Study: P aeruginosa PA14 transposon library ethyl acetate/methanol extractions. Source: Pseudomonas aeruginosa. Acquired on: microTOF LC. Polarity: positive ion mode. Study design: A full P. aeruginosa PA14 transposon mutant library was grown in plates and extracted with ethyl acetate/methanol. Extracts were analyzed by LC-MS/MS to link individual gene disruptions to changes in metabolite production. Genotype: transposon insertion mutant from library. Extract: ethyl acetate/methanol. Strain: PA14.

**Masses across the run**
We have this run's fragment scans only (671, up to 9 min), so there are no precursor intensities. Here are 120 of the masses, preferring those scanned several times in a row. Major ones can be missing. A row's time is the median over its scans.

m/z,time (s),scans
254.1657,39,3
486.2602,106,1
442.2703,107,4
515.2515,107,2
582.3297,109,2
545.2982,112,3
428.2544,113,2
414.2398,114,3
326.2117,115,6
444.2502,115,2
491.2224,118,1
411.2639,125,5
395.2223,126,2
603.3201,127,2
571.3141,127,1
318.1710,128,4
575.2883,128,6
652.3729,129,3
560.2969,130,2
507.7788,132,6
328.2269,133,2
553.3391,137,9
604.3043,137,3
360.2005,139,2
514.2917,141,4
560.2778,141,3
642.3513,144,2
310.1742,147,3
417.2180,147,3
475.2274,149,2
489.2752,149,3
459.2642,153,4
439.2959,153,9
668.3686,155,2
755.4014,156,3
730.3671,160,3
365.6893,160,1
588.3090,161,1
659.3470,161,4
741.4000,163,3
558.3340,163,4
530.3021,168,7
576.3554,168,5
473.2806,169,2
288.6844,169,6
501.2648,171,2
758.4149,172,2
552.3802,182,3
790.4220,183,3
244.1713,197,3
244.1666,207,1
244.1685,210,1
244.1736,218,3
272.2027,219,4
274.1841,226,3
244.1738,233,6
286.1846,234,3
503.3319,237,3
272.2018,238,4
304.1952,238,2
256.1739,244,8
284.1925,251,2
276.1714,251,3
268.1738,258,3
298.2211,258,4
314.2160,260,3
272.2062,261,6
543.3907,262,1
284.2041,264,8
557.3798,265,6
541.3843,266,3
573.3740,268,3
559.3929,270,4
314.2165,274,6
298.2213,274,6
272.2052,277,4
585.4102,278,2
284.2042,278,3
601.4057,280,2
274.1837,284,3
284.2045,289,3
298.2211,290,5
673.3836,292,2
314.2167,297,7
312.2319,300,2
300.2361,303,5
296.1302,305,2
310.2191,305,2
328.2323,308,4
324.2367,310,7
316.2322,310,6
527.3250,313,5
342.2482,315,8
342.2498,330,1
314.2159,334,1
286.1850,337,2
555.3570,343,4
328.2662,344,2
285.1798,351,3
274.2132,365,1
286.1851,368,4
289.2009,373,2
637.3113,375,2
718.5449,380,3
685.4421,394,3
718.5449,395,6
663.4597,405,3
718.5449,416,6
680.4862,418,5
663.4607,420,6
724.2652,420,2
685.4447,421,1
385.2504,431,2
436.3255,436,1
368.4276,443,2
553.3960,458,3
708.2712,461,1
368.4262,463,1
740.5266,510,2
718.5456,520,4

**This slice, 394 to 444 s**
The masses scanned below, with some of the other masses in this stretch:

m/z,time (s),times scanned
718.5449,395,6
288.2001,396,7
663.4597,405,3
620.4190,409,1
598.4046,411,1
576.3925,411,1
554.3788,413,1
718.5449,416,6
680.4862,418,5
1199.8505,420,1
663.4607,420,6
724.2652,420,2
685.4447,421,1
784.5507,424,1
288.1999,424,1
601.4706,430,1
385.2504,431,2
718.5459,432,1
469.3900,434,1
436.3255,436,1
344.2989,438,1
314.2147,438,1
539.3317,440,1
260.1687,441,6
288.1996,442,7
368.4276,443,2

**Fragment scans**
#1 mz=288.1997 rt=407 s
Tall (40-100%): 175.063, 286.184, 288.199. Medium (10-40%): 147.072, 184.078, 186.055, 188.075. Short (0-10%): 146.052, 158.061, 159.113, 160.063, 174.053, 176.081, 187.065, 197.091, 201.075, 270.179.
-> Tentative composition C18H26NO2+. A better scan would help confirm this.

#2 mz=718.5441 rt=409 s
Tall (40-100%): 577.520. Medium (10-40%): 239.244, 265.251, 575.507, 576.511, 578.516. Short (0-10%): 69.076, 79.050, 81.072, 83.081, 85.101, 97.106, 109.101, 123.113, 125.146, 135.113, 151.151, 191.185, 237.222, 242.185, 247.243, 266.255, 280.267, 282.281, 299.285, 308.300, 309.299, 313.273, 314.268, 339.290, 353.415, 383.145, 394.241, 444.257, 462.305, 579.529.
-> Likely the lipid PE 34:1 (C39H76NO8P, [M+H]+).

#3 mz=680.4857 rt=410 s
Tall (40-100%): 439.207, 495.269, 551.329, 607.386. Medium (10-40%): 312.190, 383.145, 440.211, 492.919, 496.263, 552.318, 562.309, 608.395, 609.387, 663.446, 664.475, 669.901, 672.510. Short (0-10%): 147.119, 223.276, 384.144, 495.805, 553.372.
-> [M+NH4]+ of C42H63O4P, probably Tris(2,4-di-tert-butylphenyl)phosphate, CC(C)(C)c1ccc(OP(=O)(Oc2ccc(C(C)(C)C)cc2C(C)(C)C)Oc2ccc(C(C)(C)C)cc2C(C)(C)C)c(C(C)(C)C)c1.
Chance of each structure for C42H63O4P [M+NH4]+: 0.82 Tris(2,4-di-tert-butylphenyl)phosphate, CC(C)(C)c1ccc(OP(=O)(Oc2ccc(C(C)(C)C)cc2C(C)(C)C)Oc2ccc(C(C)(C)C)cc2C(C)(C)C)c(C(C)(C)C)c1 | 0.18 none of these

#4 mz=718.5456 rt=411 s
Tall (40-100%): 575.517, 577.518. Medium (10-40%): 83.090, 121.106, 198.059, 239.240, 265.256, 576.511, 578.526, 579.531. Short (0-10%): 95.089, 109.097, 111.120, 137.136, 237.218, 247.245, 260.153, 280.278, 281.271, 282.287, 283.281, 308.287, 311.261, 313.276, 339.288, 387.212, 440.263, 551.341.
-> Tentative composition C39H77NO8P+. Likely class: Glycerophospholipids. A better scan would help confirm this.

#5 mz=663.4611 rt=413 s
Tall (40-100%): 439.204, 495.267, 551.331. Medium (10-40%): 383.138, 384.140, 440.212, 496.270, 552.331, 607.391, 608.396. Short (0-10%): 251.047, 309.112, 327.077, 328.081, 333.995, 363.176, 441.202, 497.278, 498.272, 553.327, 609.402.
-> Appears at about the same time as scan 3, and the two masses fit one molecule, C42H63O4P, as [M+NH4]+ there and [M+H]+ here. [M+H]+ of C42H63O4P, probably Tris(2,4-di-tert-butylphenyl)phosphate, CC(C)(C)c1ccc(OP(=O)(Oc2ccc(C(C)(C)C)cc2C(C)(C)C)Oc2ccc(C(C)(C)C)cc2C(C)(C)C)c(C(C)(C)C)c1. Likely class: Organic phosphoric acids and derivatives.
Chance of each structure for C42H63O4P [M+H]+: 0.84 Tris(2,4-di-tert-butylphenyl)phosphate, CC(C)(C)c1ccc(OP(=O)(Oc2ccc(C(C)(C)C)cc2C(C)(C)C)Oc2ccc(C(C)(C)C)cc2C(C)(C)C)c(C(C)(C)C)c1 | 0.16 none of these

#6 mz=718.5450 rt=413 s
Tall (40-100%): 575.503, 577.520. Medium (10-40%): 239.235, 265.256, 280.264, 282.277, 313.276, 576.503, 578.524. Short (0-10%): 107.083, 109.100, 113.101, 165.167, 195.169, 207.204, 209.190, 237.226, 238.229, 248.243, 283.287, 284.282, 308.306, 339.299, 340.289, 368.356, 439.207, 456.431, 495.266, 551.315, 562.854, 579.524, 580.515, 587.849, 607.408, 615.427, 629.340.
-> Fragment formulas: 577.520 C37H69O4+, 575.503 C37H67O4+. Likely the lipid PE 34:1 (C39H76NO8P, [M+H]+).

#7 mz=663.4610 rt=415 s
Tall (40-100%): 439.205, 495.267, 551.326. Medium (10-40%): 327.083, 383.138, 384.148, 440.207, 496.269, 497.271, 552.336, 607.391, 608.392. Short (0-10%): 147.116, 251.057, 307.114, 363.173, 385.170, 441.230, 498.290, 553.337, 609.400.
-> Comes out with scan 3, and together they fit one molecule, C42H63O4P, as [M+NH4]+ there and [M+H]+ here. Fragments: 551.326 C34H48O4P+, 495.267 C30H40O4P+, 439.205 C26H32O4P+. [M+H]+ of C42H63O4P, probably Tris(2,4-di-tert-butylphenyl)phosphate, CC(C)(C)c1ccc(OP(=O)(Oc2ccc(C(C)(C)C)cc2C(C)(C)C)Oc2ccc(C(C)(C)C)cc2C(C)(C)C)c(C(C)(C)C)c1. Likely class: Organic phosphoric acids and derivatives.
Chance of each structure for C42H63O4P [M+H]+: 0.83 Tris(2,4-di-tert-butylphenyl)phosphate, CC(C)(C)c1ccc(OP(=O)(Oc2ccc(C(C)(C)C)cc2C(C)(C)C)Oc2ccc(C(C)(C)C)cc2C(C)(C)C)c(C(C)(C)C)c1 | 0.17 none of these

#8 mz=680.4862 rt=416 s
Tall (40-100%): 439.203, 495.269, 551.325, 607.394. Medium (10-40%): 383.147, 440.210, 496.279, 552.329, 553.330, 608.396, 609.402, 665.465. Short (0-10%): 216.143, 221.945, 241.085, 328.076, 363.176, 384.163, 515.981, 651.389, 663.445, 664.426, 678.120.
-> Tentative composition C42H67NO4P+. Likely class: Organic phosphoric acids and derivatives.

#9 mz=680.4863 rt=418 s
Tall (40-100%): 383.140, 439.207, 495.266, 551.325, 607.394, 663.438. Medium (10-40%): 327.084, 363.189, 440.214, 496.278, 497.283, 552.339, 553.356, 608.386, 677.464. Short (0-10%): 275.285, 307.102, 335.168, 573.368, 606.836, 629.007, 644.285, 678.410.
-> Tentative composition C42H67NO4P+. A better scan would help confirm this.

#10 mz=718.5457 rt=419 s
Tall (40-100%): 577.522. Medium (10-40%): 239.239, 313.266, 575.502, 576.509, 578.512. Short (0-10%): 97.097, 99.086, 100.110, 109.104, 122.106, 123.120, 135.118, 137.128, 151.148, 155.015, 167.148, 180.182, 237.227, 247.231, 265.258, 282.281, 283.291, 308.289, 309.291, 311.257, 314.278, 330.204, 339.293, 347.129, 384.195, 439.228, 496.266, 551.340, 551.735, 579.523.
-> Likely the lipid PE 34:1 (C39H76NO8P, [M+H]+).

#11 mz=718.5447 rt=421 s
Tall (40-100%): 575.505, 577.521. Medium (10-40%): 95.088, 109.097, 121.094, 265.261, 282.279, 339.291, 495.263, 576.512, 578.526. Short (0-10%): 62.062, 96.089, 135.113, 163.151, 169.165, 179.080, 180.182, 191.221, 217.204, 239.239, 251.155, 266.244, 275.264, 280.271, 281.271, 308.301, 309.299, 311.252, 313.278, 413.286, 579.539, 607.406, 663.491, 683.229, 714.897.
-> C39H77NO8P+; most likely C39H76NO8P as [M+H]+. No structure assigned. A better scan would help confirm this.

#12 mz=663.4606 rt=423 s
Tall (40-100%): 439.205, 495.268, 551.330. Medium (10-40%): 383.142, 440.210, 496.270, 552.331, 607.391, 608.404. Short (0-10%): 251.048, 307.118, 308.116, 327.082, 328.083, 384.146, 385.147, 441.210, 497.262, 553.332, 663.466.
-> This mass peaks at the same time as that of scan 3, and together they fit one molecule, C42H63O4P, as [M+NH4]+ there and [M+H]+ here. So this ion is probably C42H64O4P+.
Chance of each structure for C42H63O4P [M+H]+: 0.20 Tris(2,4-di-tert-butylphenyl)phosphate, CC(C)(C)c1ccc(OP(=O)(Oc2ccc(C(C)(C)C)cc2C(C)(C)C)Oc2ccc(C(C)(C)C)cc2C(C)(C)C)c(C(C)(C)C)c1 | 0.04 tris(2,5-ditert-butylphenyl) phosphate, CC(C)(C)c1ccc(C(C)(C)C)c(OP(=O)(Oc2cc(C(C)(C)C)ccc2C(C)(C)C)Oc2cc(C(C)(C)C)ccc2C(C)(C)C)c1 | 0.03 tris(2,3-ditert-butylphenyl) phosphate, CC(C)(C)c1cccc(OP(=O)(Oc2cccc(C(C)(C)C)c2C(C)(C)C)Oc2cccc(C(C)(C)C)c2C(C)(C)C)c1C(C)(C)C | 0.73 none of these

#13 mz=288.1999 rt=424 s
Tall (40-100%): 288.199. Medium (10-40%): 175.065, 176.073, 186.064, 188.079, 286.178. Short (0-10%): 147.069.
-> Tentative composition C18H26NO2+. A better scan would help confirm this.

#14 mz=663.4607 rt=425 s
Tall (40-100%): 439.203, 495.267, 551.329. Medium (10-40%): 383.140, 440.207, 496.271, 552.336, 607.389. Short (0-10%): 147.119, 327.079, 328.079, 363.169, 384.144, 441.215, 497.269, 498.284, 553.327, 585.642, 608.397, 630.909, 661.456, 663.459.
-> This mass peaks at the same time as that of scan 3, and the two masses fit one molecule, C42H63O4P, as [M+NH4]+ there and [M+H]+ here. Fragment formulas: 607.389 C38H56O4P+, 551.329 C34H48O4P+, 495.267 C30H40O4P+, 439.203 C26H32O4P+, 383.140 C22H24O4P+. [M+H]+ of C42H63O4P, probably Tris(2,4-di-tert-butylphenyl)phosphate, CC(C)(C)c1ccc(OP(=O)(Oc2ccc(C(C)(C)C)cc2C(C)(C)C)Oc2ccc(C(C)(C)C)cc2C(C)(C)C)c(C(C)(C)C)c1. Likely class: Organic phosphoric acids and derivatives.
Chance of each structure for C42H63O4P [M+H]+: 0.83 Tris(2,4-di-tert-butylphenyl)phosphate, CC(C)(C)c1ccc(OP(=O)(Oc2ccc(C(C)(C)C)cc2C(C)(C)C)Oc2ccc(C(C)(C)C)cc2C(C)(C)C)c(C(C)(C)C)c1 | 0.17 none of these

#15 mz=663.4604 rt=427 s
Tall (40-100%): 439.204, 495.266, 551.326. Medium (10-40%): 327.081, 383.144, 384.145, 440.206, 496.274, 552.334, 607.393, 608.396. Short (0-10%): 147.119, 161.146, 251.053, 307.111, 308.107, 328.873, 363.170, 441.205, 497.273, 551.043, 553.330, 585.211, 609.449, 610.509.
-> This mass peaks at the same time as that of scan 3, and together they fit one molecule, C42H63O4P, as [M+NH4]+ there and [M+H]+ here. [M+H]+ of C42H63O4P, probably Tris(2,4-di-tert-butylphenyl)phosphate, CC(C)(C)c1ccc(OP(=O)(Oc2ccc(C(C)(C)C)cc2C(C)(C)C)Oc2ccc(C(C)(C)C)cc2C(C)(C)C)c(C(C)(C)C)c1. Likely class: Organic phosphoric acids and derivatives.
Chance of each structure for C42H63O4P [M+H]+: 0.83 Tris(2,4-di-tert-butylphenyl)phosphate, CC(C)(C)c1ccc(OP(=O)(Oc2ccc(C(C)(C)C)cc2C(C)(C)C)Oc2ccc(C(C)(C)C)cc2C(C)(C)C)c(C(C)(C)C)c1 | 0.17 none of these

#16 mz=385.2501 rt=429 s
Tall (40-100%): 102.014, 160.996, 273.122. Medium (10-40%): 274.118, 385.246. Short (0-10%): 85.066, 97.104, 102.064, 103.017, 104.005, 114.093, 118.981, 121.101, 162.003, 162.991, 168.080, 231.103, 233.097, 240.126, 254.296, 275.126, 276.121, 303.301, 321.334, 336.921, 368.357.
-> Tentative composition C19H37N4S2+.
Chance of each structure for C19H36N4S2 [M+H]+: 0.10 6-(dioctylamino)-1H-1,3,5-triazine-2,4-dithione, CCCCCCCCN(CCCCCCCC)c1nc(=S)[nH]c(=S)[nH]1 | 0.06 6-[bis(2-ethylhexyl)amino]-1H-1,3,5-triazine-2,4-dithione, CCCCC(CC)CN(CC(CC)CCCC)c1nc(=S)[nH]c(=S)[nH]1 | 0.84 none of these

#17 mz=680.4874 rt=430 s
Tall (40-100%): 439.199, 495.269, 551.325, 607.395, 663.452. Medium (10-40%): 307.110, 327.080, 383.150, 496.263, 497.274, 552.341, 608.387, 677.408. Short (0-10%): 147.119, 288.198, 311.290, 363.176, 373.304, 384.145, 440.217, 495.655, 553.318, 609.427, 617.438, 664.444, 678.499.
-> Tentative composition C42H67NO4P+.

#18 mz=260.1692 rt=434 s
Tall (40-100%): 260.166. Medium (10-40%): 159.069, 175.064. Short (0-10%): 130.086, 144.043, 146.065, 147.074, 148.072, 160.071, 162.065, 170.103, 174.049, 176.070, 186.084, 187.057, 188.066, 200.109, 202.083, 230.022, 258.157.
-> Reads as calcium adduct ion (CaC15H26N+). A better scan would help confirm this.

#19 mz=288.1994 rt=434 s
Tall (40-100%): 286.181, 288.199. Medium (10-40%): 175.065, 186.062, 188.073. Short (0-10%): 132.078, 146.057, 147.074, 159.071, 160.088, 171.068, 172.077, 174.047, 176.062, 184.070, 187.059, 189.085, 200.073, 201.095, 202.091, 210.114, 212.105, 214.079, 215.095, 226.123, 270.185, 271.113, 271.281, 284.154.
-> The ion is C18H26NO2+. A better scan would help confirm this.

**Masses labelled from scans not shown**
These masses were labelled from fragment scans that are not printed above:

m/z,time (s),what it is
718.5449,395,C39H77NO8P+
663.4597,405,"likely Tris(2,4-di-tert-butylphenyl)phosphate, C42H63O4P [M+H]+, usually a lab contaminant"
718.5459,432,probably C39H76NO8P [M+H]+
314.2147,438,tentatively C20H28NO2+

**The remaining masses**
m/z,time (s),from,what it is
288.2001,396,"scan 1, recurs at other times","tentatively C18H26NO2+ (perhaps background, or a peak's tail)"
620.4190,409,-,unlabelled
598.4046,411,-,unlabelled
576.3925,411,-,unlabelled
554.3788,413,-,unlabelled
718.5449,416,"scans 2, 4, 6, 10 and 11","likely PE 34:1, C39H76NO8P [M+H]+"
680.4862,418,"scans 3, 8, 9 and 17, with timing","probably [M+NH4]+ of the molecule that gives 663.4607 (likely Tris(2,4-di-tert-butylphenyl)phosphate), usually a lab contaminant"
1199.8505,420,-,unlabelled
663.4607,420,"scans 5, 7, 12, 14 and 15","likely Tris(2,4-di-tert-butylphenyl)phosphate, C42H63O4P [M+H]+, usually a lab contaminant"
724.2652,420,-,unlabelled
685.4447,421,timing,"probably [M+Na]+ of the molecule that gives 663.4607 (likely Tris(2,4-di-tert-butylphenyl)phosphate), usually a lab contaminant"
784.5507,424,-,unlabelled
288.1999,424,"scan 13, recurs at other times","tentatively C18H26NO2+ (perhaps background, or a peak's tail)"
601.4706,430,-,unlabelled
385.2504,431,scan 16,tentatively C19H37N4S2+
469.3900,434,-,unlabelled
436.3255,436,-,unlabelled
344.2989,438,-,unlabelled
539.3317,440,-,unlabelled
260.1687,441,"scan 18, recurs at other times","probably a calcium adduct ion (perhaps background, or a peak's tail)"
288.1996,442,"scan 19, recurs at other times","probably C18H26NO2+ (perhaps background, or a peak's tail)"
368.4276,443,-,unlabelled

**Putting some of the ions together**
- At 420 s, 3 masses probably come from one molecule, likely Tris(2,4-di-tert-butylphenyl)phosphate (C42H63O4P), usually a lab contaminant: 663.4607 [M+H]+, 685.4447 [M+Na]+ and 680.4862 [M+NH4]+.